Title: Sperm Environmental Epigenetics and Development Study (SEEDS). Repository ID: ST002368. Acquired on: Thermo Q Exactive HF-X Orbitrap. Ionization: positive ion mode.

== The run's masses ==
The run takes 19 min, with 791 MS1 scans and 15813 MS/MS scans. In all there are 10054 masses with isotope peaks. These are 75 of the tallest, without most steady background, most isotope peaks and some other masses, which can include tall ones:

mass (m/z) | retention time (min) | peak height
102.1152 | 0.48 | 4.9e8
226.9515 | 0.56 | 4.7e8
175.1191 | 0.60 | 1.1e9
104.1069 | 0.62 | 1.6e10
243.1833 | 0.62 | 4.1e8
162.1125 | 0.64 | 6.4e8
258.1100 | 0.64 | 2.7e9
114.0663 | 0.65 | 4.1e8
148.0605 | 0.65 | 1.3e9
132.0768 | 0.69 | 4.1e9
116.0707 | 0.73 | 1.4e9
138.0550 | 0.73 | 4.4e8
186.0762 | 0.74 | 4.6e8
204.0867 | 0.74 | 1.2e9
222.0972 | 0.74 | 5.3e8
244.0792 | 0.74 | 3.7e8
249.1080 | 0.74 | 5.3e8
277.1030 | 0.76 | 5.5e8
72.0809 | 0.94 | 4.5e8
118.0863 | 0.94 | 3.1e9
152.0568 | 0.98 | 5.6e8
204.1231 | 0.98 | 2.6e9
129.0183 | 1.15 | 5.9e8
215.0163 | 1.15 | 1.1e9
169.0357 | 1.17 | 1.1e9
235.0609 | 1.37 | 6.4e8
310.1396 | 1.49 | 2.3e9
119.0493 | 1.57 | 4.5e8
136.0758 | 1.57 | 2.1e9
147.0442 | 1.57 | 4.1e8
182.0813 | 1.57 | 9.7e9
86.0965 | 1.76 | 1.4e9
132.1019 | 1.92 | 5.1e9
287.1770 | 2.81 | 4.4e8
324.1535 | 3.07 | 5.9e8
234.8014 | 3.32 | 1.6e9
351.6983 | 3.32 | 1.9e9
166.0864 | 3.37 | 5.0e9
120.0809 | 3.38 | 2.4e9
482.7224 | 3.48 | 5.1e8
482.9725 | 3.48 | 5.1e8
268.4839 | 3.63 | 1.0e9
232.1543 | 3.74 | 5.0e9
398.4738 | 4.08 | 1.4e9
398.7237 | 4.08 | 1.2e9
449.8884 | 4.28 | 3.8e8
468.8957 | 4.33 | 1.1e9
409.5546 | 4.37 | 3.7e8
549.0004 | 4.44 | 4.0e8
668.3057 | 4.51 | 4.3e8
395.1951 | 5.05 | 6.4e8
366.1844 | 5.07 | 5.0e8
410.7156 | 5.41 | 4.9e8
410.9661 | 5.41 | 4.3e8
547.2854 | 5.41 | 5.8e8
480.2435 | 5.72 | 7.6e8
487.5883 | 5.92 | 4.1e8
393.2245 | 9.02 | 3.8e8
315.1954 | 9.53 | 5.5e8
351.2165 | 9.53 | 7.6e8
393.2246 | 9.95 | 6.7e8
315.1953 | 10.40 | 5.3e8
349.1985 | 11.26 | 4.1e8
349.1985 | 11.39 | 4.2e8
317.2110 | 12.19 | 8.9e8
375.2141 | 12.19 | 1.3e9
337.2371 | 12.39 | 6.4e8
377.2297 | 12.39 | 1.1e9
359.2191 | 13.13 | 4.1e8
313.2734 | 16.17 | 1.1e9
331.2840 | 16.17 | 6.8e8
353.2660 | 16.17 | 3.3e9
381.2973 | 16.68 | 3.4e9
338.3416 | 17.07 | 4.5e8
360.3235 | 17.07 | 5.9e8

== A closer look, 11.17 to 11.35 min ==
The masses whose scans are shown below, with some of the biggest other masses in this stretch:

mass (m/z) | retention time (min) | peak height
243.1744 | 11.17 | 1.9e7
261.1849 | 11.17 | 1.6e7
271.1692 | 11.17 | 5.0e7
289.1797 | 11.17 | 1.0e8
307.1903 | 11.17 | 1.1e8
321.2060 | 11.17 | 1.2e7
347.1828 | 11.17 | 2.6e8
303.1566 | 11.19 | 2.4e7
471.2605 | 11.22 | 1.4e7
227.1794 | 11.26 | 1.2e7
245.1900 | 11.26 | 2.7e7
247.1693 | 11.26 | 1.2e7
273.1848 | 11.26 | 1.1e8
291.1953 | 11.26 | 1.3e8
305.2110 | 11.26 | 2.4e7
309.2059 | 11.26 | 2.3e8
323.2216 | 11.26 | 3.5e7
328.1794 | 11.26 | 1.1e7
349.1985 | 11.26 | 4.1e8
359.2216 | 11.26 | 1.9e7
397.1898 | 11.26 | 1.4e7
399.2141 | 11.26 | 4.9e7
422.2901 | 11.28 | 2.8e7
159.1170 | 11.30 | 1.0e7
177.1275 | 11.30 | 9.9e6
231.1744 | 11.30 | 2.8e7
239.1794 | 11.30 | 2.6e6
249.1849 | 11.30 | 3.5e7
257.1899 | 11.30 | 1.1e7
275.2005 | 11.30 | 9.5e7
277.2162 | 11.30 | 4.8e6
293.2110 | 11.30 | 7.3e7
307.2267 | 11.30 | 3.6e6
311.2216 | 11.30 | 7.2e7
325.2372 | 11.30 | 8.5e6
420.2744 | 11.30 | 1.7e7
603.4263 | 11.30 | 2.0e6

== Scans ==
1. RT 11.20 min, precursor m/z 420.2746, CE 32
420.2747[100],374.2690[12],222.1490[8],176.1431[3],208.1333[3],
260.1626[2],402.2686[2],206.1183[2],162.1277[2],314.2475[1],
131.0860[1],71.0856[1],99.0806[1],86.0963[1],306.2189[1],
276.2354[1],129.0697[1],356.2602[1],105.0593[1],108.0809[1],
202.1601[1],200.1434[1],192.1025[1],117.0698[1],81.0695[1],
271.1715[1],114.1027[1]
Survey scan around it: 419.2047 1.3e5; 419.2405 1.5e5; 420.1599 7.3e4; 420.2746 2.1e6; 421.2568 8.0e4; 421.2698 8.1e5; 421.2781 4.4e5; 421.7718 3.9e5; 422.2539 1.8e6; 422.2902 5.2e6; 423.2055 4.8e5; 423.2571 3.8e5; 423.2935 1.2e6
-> Ion C24H38NO5+, likely [M+H]+ of C24H37NO5; structure open.
Assigned peaks: 420.2747 C24H38NO5+ precursor | 374.2690 C23H36NO3+ (CH2O2 lost) | 314.2475 C21H32NO+ (C3H6O4 lost) | 222.1490 C13H20NO2+ (C11H18O3 lost) | 208.1333 C12H18NO2+ | 206.1183 C12H16NO2+ | 202.1601 C14H20N+ | 200.1434 C14H18N+ | 192.1025 C11H14NO2+ | 176.1431 C12H18N+ | 162.1277 C11H16N+ | 131.0860 C10H11+ | 129.0697 C10H9+ | 117.0698 C9H9+ | 108.0809 C7H10N+ | 99.0806 C6H11O+ | 86.0963 C5H12N+ | 81.0695 C6H9+ | 71.0856 C5H11+

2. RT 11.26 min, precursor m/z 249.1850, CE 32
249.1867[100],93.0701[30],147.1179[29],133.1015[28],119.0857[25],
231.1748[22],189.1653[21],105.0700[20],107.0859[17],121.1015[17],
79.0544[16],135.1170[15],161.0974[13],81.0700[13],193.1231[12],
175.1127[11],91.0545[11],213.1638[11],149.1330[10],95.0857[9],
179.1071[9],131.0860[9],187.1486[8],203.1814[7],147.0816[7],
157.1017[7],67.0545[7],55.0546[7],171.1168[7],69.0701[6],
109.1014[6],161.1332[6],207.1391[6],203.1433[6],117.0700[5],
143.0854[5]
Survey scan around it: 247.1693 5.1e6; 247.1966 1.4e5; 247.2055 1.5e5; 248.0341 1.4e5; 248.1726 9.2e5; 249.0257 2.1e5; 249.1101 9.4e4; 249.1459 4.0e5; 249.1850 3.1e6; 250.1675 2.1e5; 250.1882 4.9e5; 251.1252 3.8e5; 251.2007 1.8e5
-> Losses from the precursor: H2O to 231.1748, 2 H2O to 213.1638, C3H6 to 207.1391, C4H8 to 193.1231. Fragments with one fitting formula: 161.1332 C12H17+, 149.1330 C11H17+, 135.1170 C10H15+, 133.1015 C10H13+, 131.0860 C10H11+, 121.1015 C9H13+, 119.0857 C9H11+, 117.0700 C9H9+, 109.1014 C8H13+, 107.0859 C8H11+, 105.0700 C8H9+, 95.0857 C7H11+, 93.0701 C7H9+, 91.0545 C7H7+, 81.0700 C6H9+, 79.0544 C6H7+, 69.0701 C5H9+, 67.0545 C5H7+, 55.0546 C4H7+. Commonly read as 91.0545 (benzyl or tropylium), though other structures fit.

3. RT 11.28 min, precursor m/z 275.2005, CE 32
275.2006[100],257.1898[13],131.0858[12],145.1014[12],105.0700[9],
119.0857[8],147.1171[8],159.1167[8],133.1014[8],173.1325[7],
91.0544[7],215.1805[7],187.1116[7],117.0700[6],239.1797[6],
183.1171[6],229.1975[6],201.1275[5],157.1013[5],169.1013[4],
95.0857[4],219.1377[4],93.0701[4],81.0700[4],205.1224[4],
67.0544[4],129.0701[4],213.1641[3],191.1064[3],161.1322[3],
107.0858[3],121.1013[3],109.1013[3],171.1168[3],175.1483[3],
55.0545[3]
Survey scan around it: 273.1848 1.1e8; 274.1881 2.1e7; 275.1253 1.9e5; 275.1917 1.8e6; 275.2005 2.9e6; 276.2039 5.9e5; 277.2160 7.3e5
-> Composition C18H27O2+; not identified further.
Assigned peaks: 275.2006 C18H27O2+ precursor | 257.1898 C18H25O+ (H2O lost) | 239.1797 C18H23+ (2 H2O lost) | 219.1377 C14H19O2+ (C4H8 lost) | 215.1805 C16H23+ (C2H4O2 lost) | 213.1641 C16H21+ (C2H6O2 lost) | 205.1224 C13H17O2+ (C5H10 lost) | 201.1275 C14H17O+ (C4H10O lost) | 191.1064 C12H15O2+ (C6H12 lost) | 187.1116 C13H15O+ (C5H12O lost) | 175.1483 C13H19+ (C5H8O2 lost) | 173.1325 C13H17+ (C5H10O2 lost) | 171.1168 C13H15+ (C5H12O2 lost) | 161.1322 C12H17+ (C6H10O2 lost) | 159.1167 C12H15+ (C6H12O2 lost) | 157.1013 C12H13+ (C6H14O2 lost) | 147.1171 C11H15+ (C7H12O2 lost) | 145.1014 C11H13+ (C7H14O2 lost) | 133.1014 C10H13+ (C8H14O2 lost) | 131.0858 C10H11+ (C8H16O2 lost) | 129.0701 C10H9+ (C8H18O2 lost) | 121.1013 C9H13+ (C9H14O2 lost) | 119.0857 C9H11+ (C9H16O2 lost) | 117.0700 C9H9+ (C9H18O2 lost) | 109.1013 C8H13+ (C10H14O2 lost) | 107.0858 C8H11+ (C10H16O2 lost) | 105.0700 C8H9+ (C10H18O2 lost) | 95.0857 C7H11+ (C11H16O2 lost) | 93.0701 C7H9+ (C11H18O2 lost) | 91.0544 C7H7+ (C11H20O2 lost) | 81.0700 C6H9+ (C12H18O2 lost) | 67.0544 C5H7+ | 55.0545 C4H7+

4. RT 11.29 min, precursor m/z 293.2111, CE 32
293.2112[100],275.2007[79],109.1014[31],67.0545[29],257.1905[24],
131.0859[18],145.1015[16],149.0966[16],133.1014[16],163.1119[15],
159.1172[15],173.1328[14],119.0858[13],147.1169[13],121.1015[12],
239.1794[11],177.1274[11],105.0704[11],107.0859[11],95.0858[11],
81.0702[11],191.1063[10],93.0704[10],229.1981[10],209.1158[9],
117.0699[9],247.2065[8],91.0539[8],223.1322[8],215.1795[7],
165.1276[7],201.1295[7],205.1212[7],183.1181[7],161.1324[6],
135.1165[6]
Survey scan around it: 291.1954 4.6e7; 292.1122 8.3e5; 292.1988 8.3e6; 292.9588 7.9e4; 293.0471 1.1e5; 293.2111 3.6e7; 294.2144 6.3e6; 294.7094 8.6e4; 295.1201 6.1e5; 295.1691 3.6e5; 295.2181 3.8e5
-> Composition C18H29O3+; not identified further.
Assigned peaks: 293.2112 C18H29O3+ precursor | 275.2007 C18H27O2+ (H2O lost) | 257.1905 C18H25O+ (2 H2O lost) | 247.2065 C17H27O+ (CH2O2 lost) | 239.1794 C18H23+ (3 H2O lost) | 223.1322 C13H19O3+ (C5H10 lost) | 215.1795 C16H23+ (C2H6O3 lost) | 191.1063 C12H15O2+ (C6H14O lost) | 177.1274 C12H17O+ (C6H12O2 lost) | 173.1328 C13H17+ (C5H12O3 lost) | 165.1276 C11H17O+ (C7H12O2 lost) | 163.1119 C11H15O+ (C7H14O2 lost) | 161.1324 C12H17+ (C6H12O3 lost) | 159.1172 C12H15+ (C6H14O3 lost) | 149.0966 C10H13O+ (C8H16O2 lost) | 147.1169 C11H15+ (C7H14O3 lost) | 145.1015 C11H13+ (C7H16O3 lost) | 135.1165 C10H15+ (C8H14O3 lost) | 133.1014 C10H13+ (C8H16O3 lost) | 131.0859 C10H11+ (C8H18O3 lost) | 121.1015 C9H13+ (C9H16O3 lost) | 119.0858 C9H11+ (C9H18O3 lost) | 117.0699 C9H9+ (C9H20O3 lost) | 109.1014 C8H13+ (C10H16O3 lost) | 107.0859 C8H11+ (C10H18O3 lost) | 105.0704 C8H9+ (C10H20O3 lost) | 95.0858 C7H11+ (C11H18O3 lost) | 93.0704 C7H9+ | 91.0539 C7H7+ | 81.0702 C6H9+ | 67.0545 C5H7+

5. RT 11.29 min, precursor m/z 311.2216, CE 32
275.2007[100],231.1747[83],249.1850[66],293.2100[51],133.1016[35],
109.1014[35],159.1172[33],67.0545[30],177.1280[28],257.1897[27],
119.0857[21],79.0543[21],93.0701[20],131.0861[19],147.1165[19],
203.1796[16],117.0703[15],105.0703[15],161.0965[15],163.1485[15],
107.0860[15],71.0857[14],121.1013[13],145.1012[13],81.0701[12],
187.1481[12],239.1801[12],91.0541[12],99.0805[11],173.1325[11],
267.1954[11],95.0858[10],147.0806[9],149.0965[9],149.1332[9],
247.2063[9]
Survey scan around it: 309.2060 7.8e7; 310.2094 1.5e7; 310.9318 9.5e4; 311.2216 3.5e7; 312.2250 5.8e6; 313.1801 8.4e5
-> Composition C18H31O4+; not identified further.
Assigned peaks: 275.2007 C18H27O2+ (2 H2O lost) | 267.1954 C16H27O3+ (C2H4O lost) | 257.1897 C18H25O+ (3 H2O lost) | 249.1850 C16H25O2+ (C2H6O2 lost) | 247.2063 C17H27O+ (CH2O2 + H2O lost) | 239.1801 C18H23+ | 231.1747 C16H23O+ | 203.1796 C15H23+ (C3H8O4 lost) | 177.1280 C12H17O+ (C6H14O3 lost) | 163.1485 C12H19+ (C6H12O4 lost) | 161.0965 C11H13O+ | 159.1172 C12H15+ | 149.1332 C11H17+ (C7H14O4 lost) | 149.0965 C10H13O+ (C8H18O3 lost) | 147.1165 C11H15+ (C7H16O4 lost) | 147.0806 C10H11O+ | 145.1012 C11H13+ | 133.1016 C10H13+ (C8H18O4 lost) | 131.0861 C10H11+ | 121.1013 C9H13+ (C9H18O4 lost) | 119.0857 C9H11+ (C9H20O4 lost) | 117.0703 C9H9+ | 109.1014 C8H13+ | 107.0860 C8H11+ | 105.0703 C8H9+ | 99.0805 C6H11O+ | 95.0858 C7H11+ | 93.0701 C7H9+ | 91.0541 C7H7+ | 81.0701 C6H9+ | 79.0543 C6H7+ | 71.0857 C5H11+ | 67.0545 C5H7+

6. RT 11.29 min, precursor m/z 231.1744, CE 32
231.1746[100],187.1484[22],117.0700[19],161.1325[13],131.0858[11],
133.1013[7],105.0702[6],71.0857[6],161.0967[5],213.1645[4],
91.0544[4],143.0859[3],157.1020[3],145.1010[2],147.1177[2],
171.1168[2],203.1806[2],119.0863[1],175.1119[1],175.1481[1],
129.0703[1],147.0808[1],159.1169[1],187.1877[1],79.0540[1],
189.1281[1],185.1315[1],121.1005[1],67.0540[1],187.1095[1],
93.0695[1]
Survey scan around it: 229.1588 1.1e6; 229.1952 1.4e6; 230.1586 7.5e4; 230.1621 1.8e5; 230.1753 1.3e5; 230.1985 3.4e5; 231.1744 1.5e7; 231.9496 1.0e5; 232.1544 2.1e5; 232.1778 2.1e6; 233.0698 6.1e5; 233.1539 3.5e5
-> Elutes with scan 5, whose fragments include this mass, so it may be a piece broken off in the ion source. From this scan alone: Composition C16H23O+; not identified further.
Assigned peaks: 231.1746 C16H23O+ precursor | 213.1645 C16H21+ (H2O lost) | 203.1806 C15H23+ (CO lost) | 187.1484 C14H19+ (C2H4O lost) | 175.1481 C13H19+ (C3H4O lost) | 175.1119 C12H15O+ (C4H8 lost) | 171.1168 C13H15+ (C3H8O lost) | 161.1325 C12H17+ (C4H6O lost) | 161.0967 C11H13O+ (C5H10 lost) | 159.1169 C12H15+ (C4H8O lost) | 157.1020 C12H13+ (C4H10O lost) | 147.1177 C11H15+ (C5H8O lost) | 147.0808 C10H11O+ (C6H12 lost) | 145.1010 C11H13+ (C5H10O lost) | 143.0859 C11H11+ (C5H12O lost) | 133.1013 C10H13+ (C6H10O lost) | 131.0858 C10H11+ (C6H12O lost) | 129.0703 C10H9+ (C6H14O lost) | 119.0863 C9H11+ (C7H12O lost) | 117.0700 C9H9+ (C7H14O lost) | 105.0702 C8H9+ (C8H14O lost) | 91.0544 C7H7+ (C9H16O lost) | 71.0857 C5H11+ (C11H12O lost)

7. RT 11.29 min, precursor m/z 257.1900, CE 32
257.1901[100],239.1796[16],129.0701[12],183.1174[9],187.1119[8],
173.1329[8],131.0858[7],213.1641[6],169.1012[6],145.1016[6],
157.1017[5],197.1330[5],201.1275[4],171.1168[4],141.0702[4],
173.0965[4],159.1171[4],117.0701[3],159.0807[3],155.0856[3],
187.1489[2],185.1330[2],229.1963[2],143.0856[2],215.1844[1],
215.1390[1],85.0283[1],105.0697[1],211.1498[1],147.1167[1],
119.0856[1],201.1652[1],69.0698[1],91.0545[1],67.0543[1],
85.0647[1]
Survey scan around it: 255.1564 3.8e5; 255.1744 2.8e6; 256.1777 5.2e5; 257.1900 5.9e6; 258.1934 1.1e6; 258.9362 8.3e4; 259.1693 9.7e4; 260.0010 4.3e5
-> Elutes with scan 4, and the two masses fit one molecule, C18H28O3, as [M+H]+ there and [M+H-2H2O]+ here. That would make the ion C18H25O+.
Assigned peaks: 257.1901 C18H25O+ precursor | 239.1796 C18H23+ (H2O lost) | 229.1963 C17H25+ (CO lost) | 213.1641 C16H21+ (C2H4O lost) | 201.1275 C14H17O+ (C4H8 lost) | 197.1330 C15H17+ (C3H8O lost) | 187.1489 C14H19+ (C4H6O lost) | 187.1119 C13H15O+ (C5H10 lost) | 185.1330 C14H17+ (C4H8O lost) | 183.1174 C14H15+ (C4H10O lost) | 173.1329 C13H17+ (C5H8O lost) | 173.0965 C12H13O+ (C6H12 lost) | 171.1168 C13H15+ (C5H10O lost) | 169.1012 C13H13+ (C5H12O lost) | 159.1171 C12H15+ (C6H10O lost) | 159.0807 C11H11O+ (C7H14 lost) | 157.1017 C12H13+ (C6H12O lost) | 155.0856 C12H11+ (C6H14O lost) | 147.1167 C11H15+ (C7H10O lost) | 145.1016 C11H13+ (C7H12O lost) | 143.0856 C11H11+ (C7H14O lost) | 141.0702 C11H9+ (C7H16O lost) | 131.0858 C10H11+ (C8H14O lost) | 129.0701 C10H9+ (C8H16O lost) | 119.0856 C9H11+ (C9H14O lost) | 117.0701 C9H9+ (C9H16O lost) | 105.0697 C8H9+ (C10H16O lost) | 91.0545 C7H7+ (C11H18O lost) | 85.0647 C5H9O+ (C13H16 lost) | 69.0698 C5H9+ (C13H16O lost) | 67.0543 C5H7+ (C13H18O lost)

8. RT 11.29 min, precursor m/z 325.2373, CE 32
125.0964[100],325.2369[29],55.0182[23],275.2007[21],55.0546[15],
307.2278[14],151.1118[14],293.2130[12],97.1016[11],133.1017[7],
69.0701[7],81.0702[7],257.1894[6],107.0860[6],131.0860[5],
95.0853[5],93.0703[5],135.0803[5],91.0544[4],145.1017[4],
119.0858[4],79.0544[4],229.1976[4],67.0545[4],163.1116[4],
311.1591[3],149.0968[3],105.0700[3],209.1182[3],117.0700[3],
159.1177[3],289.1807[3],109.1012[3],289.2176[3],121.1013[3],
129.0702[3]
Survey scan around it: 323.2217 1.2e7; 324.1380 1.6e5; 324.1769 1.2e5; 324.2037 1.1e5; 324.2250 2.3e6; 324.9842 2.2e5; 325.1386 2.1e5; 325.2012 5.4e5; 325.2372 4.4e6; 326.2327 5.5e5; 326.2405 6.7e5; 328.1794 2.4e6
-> Ion C19H33O4+, likely [M+H]+ of C19H32O4; structure open.
Assigned peaks: 325.2369 C19H33O4+ precursor | 307.2278 C19H31O3+ (H2O lost) | 275.2007 C18H27O2+ | 257.1894 C18H25O+ | 151.1118 C10H15O+ (C9H18O3 lost) | 145.1017 C11H13+ | 135.0803 C9H11O+ (C10H22O3 lost) | 133.1017 C10H13+ (C9H20O4 lost) | 131.0860 C10H11+ | 125.0964 C8H13O+ | 119.0858 C9H11+ | 107.0860 C8H11+ | 97.1016 C7H13+ | 95.0853 C7H11+ | 93.0703 C7H9+ | 91.0544 C7H7+ | 81.0702 C6H9+ | 79.0544 C6H7+ | 69.0701 C5H9+ | 55.0546 C4H7+ | 55.0182 C3H3O+

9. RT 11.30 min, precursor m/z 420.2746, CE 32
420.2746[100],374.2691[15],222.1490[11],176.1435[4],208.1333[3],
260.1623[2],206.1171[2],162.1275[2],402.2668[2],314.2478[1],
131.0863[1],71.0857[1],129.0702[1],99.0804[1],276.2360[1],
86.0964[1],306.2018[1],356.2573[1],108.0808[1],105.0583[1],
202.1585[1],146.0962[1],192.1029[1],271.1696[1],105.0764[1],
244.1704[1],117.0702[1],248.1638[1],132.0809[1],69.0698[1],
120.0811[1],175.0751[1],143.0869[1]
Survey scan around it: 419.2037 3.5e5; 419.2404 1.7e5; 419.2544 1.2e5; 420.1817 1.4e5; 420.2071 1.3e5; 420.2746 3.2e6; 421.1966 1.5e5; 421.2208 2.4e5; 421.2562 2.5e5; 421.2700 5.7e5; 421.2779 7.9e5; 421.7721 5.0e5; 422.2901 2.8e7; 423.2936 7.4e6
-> Ion C24H38NO5+, likely [M+H]+ of C24H37NO5; structure open.
Assigned peaks: 420.2746 C24H38NO5+ precursor | 374.2691 C23H36NO3+ (CH2O2 lost) | 314.2478 C21H32NO+ (C3H6O4 lost) | 271.1696 C18H23O2+ (C6H15NO3 lost) | 248.1638 C15H22NO2+ (C9H16O3 lost) | 244.1704 C16H22NO+ (C8H16O4 lost) | 222.1490 C13H20NO2+ (C11H18O3 lost) | 208.1333 C12H18NO2+ | 206.1171 C12H16NO2+ | 202.1585 C14H20N+ | 192.1029 C11H14NO2+ | 176.1435 C12H18N+ | 162.1275 C11H16N+ | 146.0962 C10H12N+ | 131.0863 C10H11+ | 129.0702 C10H9+ | 117.0702 C9H9+ | 108.0808 C7H10N+ | 99.0804 C6H11O+ | 86.0964 C5H12N+ | 71.0857 C5H11+

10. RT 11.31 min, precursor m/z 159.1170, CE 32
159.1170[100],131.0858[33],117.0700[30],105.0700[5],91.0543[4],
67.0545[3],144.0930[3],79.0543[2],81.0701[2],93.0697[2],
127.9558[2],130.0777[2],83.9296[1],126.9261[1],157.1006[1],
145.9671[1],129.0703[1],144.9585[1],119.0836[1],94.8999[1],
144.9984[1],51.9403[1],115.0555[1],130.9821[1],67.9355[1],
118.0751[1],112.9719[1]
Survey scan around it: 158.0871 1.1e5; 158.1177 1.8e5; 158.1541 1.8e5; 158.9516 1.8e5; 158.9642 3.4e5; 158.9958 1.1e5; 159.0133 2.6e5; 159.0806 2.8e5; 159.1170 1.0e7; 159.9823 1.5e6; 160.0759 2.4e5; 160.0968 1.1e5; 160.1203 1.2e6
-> Composition C12H15+; not identified further.
Assigned peaks: 159.1170 C12H15+ precursor | 131.0858 C10H11+ (C2H4 lost) | 117.0700 C9H9+ (C3H6 lost) | 105.0700 C8H9+ (C4H6 lost) | 93.0697 C7H9+ (C5H6 lost) | 91.0543 C7H7+ (C5H8 lost) | 81.0701 C6H9+ (C6H6 lost) | 79.0543 C6H7+ (C6H8 lost) | 67.0545 C5H7+ (C7H8 lost)

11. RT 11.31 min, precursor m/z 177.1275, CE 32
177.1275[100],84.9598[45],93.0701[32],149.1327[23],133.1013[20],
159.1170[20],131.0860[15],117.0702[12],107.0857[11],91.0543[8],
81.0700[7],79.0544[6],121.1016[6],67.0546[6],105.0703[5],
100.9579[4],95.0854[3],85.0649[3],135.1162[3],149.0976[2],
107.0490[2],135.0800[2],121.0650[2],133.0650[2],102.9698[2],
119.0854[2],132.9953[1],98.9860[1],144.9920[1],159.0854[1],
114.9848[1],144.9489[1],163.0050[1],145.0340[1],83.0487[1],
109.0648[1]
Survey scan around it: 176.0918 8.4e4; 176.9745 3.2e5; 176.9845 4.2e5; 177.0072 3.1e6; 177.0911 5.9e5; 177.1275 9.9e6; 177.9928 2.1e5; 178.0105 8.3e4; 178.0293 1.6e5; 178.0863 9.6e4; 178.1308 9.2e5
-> Elutes with scan 4, whose fragments include this mass, so it may be a piece broken off in the ion source. From this scan alone: Composition C12H17O+; not identified further.
Assigned peaks: 177.1275 C12H17O+ precursor | 159.1170 C12H15+ (H2O lost) | 149.1327 C11H17+ (CO lost) | 135.1162 C10H15+ (C2H2O lost) | 135.0800 C9H11O+ (C3H6 lost) | 133.1013 C10H13+ (C2H4O lost) | 133.0650 C9H9O+ (C3H8 lost) | 131.0860 C10H11+ (C2H6O lost) | 121.1016 C9H13+ (C3H4O lost) | 121.0650 C8H9O+ (C4H8 lost) | 117.0702 C9H9+ (C3H8O lost) | 107.0857 C8H11+ (C4H6O lost) | 107.0490 C7H7O+ (C5H10 lost) | 105.0703 C8H9+ (C4H8O lost) | 95.0854 C7H11+ (C5H6O lost) | 93.0701 C7H9+ (C5H8O lost) | 91.0543 C7H7+ (C5H10O lost) | 85.0649 C5H9O+ (C7H8 lost) | 81.0700 C6H9+ (C6H8O lost) | 79.0544 C6H7+ (C6H10O lost) | 67.0546 C5H7+ (C7H10O lost)

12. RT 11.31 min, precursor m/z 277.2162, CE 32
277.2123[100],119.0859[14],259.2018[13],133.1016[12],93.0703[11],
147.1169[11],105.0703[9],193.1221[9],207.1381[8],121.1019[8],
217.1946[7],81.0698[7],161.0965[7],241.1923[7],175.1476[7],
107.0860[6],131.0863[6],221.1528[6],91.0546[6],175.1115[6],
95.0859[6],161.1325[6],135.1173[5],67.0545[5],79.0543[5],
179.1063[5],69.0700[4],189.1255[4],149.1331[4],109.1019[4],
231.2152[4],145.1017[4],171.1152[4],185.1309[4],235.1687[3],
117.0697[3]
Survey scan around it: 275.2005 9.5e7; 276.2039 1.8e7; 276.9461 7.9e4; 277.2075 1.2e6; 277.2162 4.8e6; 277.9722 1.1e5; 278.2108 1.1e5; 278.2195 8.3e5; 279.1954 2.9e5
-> Losses from the precursor: C3H6 to 235.1687, C4H8 to 221.1528, C2H4O2 to 217.1946. Fragments with one fitting formula: 161.1325 C12H17+, 149.1331 C11H17+, 147.1169 C11H15+, 145.1017 C11H13+, 135.1173 C10H15+, 133.1016 C10H13+, 119.0859 C9H11+, 117.0697 C9H9+, 109.1019 C8H13+, 107.0860 C8H11+, 105.0703 C8H9+, 95.0859 C7H11+, 93.0703 C7H9+, 91.0546 C7H7+, 81.0698 C6H9+, 79.0543 C6H7+, 69.0700 C5H9+, 67.0545 C5H7+. Commonly read as 91.0546 (benzyl or tropylium), though other structures fit.

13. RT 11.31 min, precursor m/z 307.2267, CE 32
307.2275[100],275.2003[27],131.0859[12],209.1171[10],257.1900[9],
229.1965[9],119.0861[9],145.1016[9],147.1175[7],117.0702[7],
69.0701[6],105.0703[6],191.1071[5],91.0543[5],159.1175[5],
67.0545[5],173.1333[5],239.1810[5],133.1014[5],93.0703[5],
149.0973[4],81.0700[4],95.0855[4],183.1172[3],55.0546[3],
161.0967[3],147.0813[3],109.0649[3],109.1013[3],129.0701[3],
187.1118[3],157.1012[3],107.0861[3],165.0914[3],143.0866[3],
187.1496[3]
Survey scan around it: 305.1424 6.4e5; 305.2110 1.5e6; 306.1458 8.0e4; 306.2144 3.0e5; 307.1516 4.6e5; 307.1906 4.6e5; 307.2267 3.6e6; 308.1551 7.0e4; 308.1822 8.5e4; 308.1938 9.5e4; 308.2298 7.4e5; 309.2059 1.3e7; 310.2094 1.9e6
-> Comes out with scan 8, and the two masses fit one molecule, C19H32O4, as [M+H]+ there and [M+H-H2O]+ here. The ion is then C19H31O3+.
Assigned peaks: 307.2275 C19H31O3+ precursor | 275.2003 C18H27O2+ (CH4O lost) | 257.1900 C18H25O+ | 209.1171 C12H17O3+ (C7H14 lost) | 191.1071 C12H15O2+ (C7H16O lost) | 173.1333 C13H17+ (C6H14O3 lost) | 165.0914 C10H13O2+ (C9H18O lost) | 161.0967 C11H13O+ (C8H18O2 lost) | 159.1175 C12H15+ (C7H16O3 lost) | 157.1012 C12H13+ | 147.1175 C11H15+ (C8H16O3 lost) | 147.0813 C10H11O+ (C9H20O2 lost) | 145.1016 C11H13+ (C8H18O3 lost) | 143.0866 C11H11+ | 133.1014 C10H13+ (C9H18O3 lost) | 131.0859 C10H11+ (C9H20O3 lost) | 129.0701 C10H9+ | 119.0861 C9H11+ (C10H20O3 lost) | 117.0702 C9H9+ (C10H22O3 lost) | 109.1013 C8H13+ (C11H18O3 lost) | 109.0649 C7H9O+ (C12H22O2 lost) | 107.0861 C8H11+ | 105.0703 C8H9+ | 95.0855 C7H11+ | 93.0703 C7H9+ | 91.0543 C7H7+ | 81.0700 C6H9+ | 69.0701 C5H9+ | 67.0545 C5H7+ | 55.0546 C4H7+

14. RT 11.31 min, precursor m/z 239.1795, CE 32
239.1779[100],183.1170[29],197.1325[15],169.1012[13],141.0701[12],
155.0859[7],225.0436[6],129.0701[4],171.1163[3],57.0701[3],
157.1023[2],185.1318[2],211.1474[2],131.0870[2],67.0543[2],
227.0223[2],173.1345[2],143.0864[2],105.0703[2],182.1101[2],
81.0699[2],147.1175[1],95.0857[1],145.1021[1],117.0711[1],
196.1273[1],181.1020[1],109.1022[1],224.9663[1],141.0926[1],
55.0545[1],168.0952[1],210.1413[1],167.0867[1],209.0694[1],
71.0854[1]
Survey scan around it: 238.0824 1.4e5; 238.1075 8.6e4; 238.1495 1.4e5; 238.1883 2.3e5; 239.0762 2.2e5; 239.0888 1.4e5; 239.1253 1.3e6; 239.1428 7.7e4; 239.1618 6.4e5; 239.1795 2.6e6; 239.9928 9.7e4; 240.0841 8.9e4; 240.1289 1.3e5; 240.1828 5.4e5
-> Losses from the precursor: C3H6 to 197.1325, C4H8 to 183.1170, C5H8 to 171.1163. Ranked ion formulas (unconfirmed): C18H23+ 0.81. Under C18H23+: assigned ions: 211.1474 C16H19+, 197.1325 C15H17+, 185.1318 C14H17+, 183.1170 C14H15+, 171.1163 C13H15+, 169.1012 C13H13+, 157.1023 C12H13+, 155.0859 C12H11+, 147.1175 C11H15+, 143.0864 C11H11+, 141.0701 C11H9+, 129.0701 C10H9+, 105.0703 C8H9+, 81.0699 C6H9+, 67.0543 C5H7+, 57.0701 C4H9+.

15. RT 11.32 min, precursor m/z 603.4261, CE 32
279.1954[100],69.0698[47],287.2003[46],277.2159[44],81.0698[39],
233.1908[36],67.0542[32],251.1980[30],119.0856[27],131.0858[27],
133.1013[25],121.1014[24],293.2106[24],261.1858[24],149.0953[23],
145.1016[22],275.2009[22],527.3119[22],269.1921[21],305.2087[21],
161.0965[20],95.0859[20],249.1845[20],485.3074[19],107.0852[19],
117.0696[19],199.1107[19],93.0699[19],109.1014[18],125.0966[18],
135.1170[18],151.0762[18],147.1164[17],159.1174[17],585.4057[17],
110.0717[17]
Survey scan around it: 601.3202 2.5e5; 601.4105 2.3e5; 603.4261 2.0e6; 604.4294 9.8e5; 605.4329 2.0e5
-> Best ion formula, uncertain: C36H59O7+.
Ranked candidates for C36H62O9 [M+H-2H2O]+: Mogroside I E1, CC(CCC(O)C(C)(C)O)C1CCC2(C)C3CC=C4C(CCC(OC5OC(CO)C(O)C(O)C5O)C4(C)C)C3(C)C(O)CC12C: 11% | not listed: 89%
Assigned peaks: 293.2106 C18H29O3+ | 287.2003 C19H27O2+ | 279.1954 C17H27O3+ | 277.2159 C18H29O2+ | 275.2009 C18H27O2+ | 261.1858 C17H25O2+ | 249.1845 C16H25O2+ | 233.1908 C16H25O+ | 161.0965 C11H13O+ | 159.1174 C12H15+ | 151.0762 C9H11O2+ | 149.0953 C10H13O+ | 147.1164 C11H15+ | 145.1016 C11H13+ | 135.1170 C10H15+ | 133.1013 C10H13+ | 131.0858 C10H11+ | 125.0966 C8H13O+ | 121.1014 C9H13+ | 119.0856 C9H11+ | 117.0696 C9H9+ | 109.1014 C8H13+ | 107.0852 C8H11+ | 95.0859 C7H11+ | 93.0699 C7H9+ | 81.0698 C6H9+ | 69.0698 C5H9+ | 67.0542 C5H7+

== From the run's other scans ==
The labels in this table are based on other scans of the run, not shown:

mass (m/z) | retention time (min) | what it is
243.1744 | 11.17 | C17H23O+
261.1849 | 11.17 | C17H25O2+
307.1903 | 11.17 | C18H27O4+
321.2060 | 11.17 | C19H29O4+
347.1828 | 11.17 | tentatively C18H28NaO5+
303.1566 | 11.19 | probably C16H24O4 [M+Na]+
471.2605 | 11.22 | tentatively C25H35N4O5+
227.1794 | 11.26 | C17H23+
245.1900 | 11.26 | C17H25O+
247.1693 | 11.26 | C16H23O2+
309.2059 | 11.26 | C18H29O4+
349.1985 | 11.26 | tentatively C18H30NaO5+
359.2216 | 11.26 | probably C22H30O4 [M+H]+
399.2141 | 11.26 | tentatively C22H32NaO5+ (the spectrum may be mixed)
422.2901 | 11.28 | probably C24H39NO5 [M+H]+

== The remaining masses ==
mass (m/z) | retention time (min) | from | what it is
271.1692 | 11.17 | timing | probably [M+H-2H2O]+ of the molecule that gives 307.1903 (C18H26O4)
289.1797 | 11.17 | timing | probably [M+H-H2O]+ of the molecule that gives 307.1903 (C18H26O4)
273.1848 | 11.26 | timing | probably [M+H-2H2O]+ of the molecule that gives 309.2059 (C18H28O4)
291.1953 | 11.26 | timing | probably [M+H-H2O]+ of the molecule that gives 309.2059 (C18H28O4)
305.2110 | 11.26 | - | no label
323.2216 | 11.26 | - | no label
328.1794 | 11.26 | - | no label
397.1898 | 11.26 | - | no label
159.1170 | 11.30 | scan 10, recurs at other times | C12H15+ (perhaps background, or a peak's tail)
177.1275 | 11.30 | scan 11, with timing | C12H17O+, probably an in-source fragment of the molecule that gives 311.2216 (C18H30O4)
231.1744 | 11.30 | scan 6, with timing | C16H23O+, probably an in-source fragment of the molecule that gives 311.2216 (C18H30O4)
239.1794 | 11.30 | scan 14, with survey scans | probably an isotope peak of 237.1849
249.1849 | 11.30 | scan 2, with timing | probably an in-source fragment of the molecule that gives 311.2216 (C18H30O4)
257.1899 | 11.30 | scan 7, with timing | C18H25O+, probably an in-source fragment of the molecule that gives 311.2216 (C18H30O4)
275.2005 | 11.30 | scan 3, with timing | probably [M+H-2H2O]+ of the molecule that gives 311.2216 (C18H30O4)
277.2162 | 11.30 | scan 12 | no label
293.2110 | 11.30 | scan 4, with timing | probably [M+H-H2O]+ of the molecule that gives 311.2216 (C18H30O4)
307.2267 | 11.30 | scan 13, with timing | probably [M+H-H2O]+ of the molecule that gives 325.2372 (C19H32O4)
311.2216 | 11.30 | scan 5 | C18H31O4+, which with 293.2110, 275.2005, 177.1275, 231.1744, 249.1849 and 257.1899 fits [M+H]+ of C18H30O4
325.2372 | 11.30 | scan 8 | probably C19H32O4 [M+H]+
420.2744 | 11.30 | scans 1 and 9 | probably C24H37NO5 [M+H]+
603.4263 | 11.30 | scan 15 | tentatively C36H59O7+

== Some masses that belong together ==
- At 11.17 min, 3 masses probably come from one molecule, C18H26O4: 307.1903 [M+H]+, 289.1797 [M+H-H2O]+ and 271.1692 [M+H-2H2O]+.
- At 11.26 min, 3 masses probably come from one molecule, C18H28O4: 309.2059 [M+H]+, 291.1953 [M+H-H2O]+ and 273.1848 [M+H-2H2O]+.
- At 11.30 min, 2 masses probably come from one molecule, C19H32O4: 325.2372 [M+H]+ and 307.2267 [M+H-H2O]+.
- At 11.30 min, 7 masses probably come from one molecule, C18H30O4: 311.2216 [M+H]+, 293.2110 [M+H-H2O]+, 275.2005 [M+H-2H2O]+, 177.1275 fragment, 231.1744 fragment, 249.1849 fragment and 257.1899 fragment.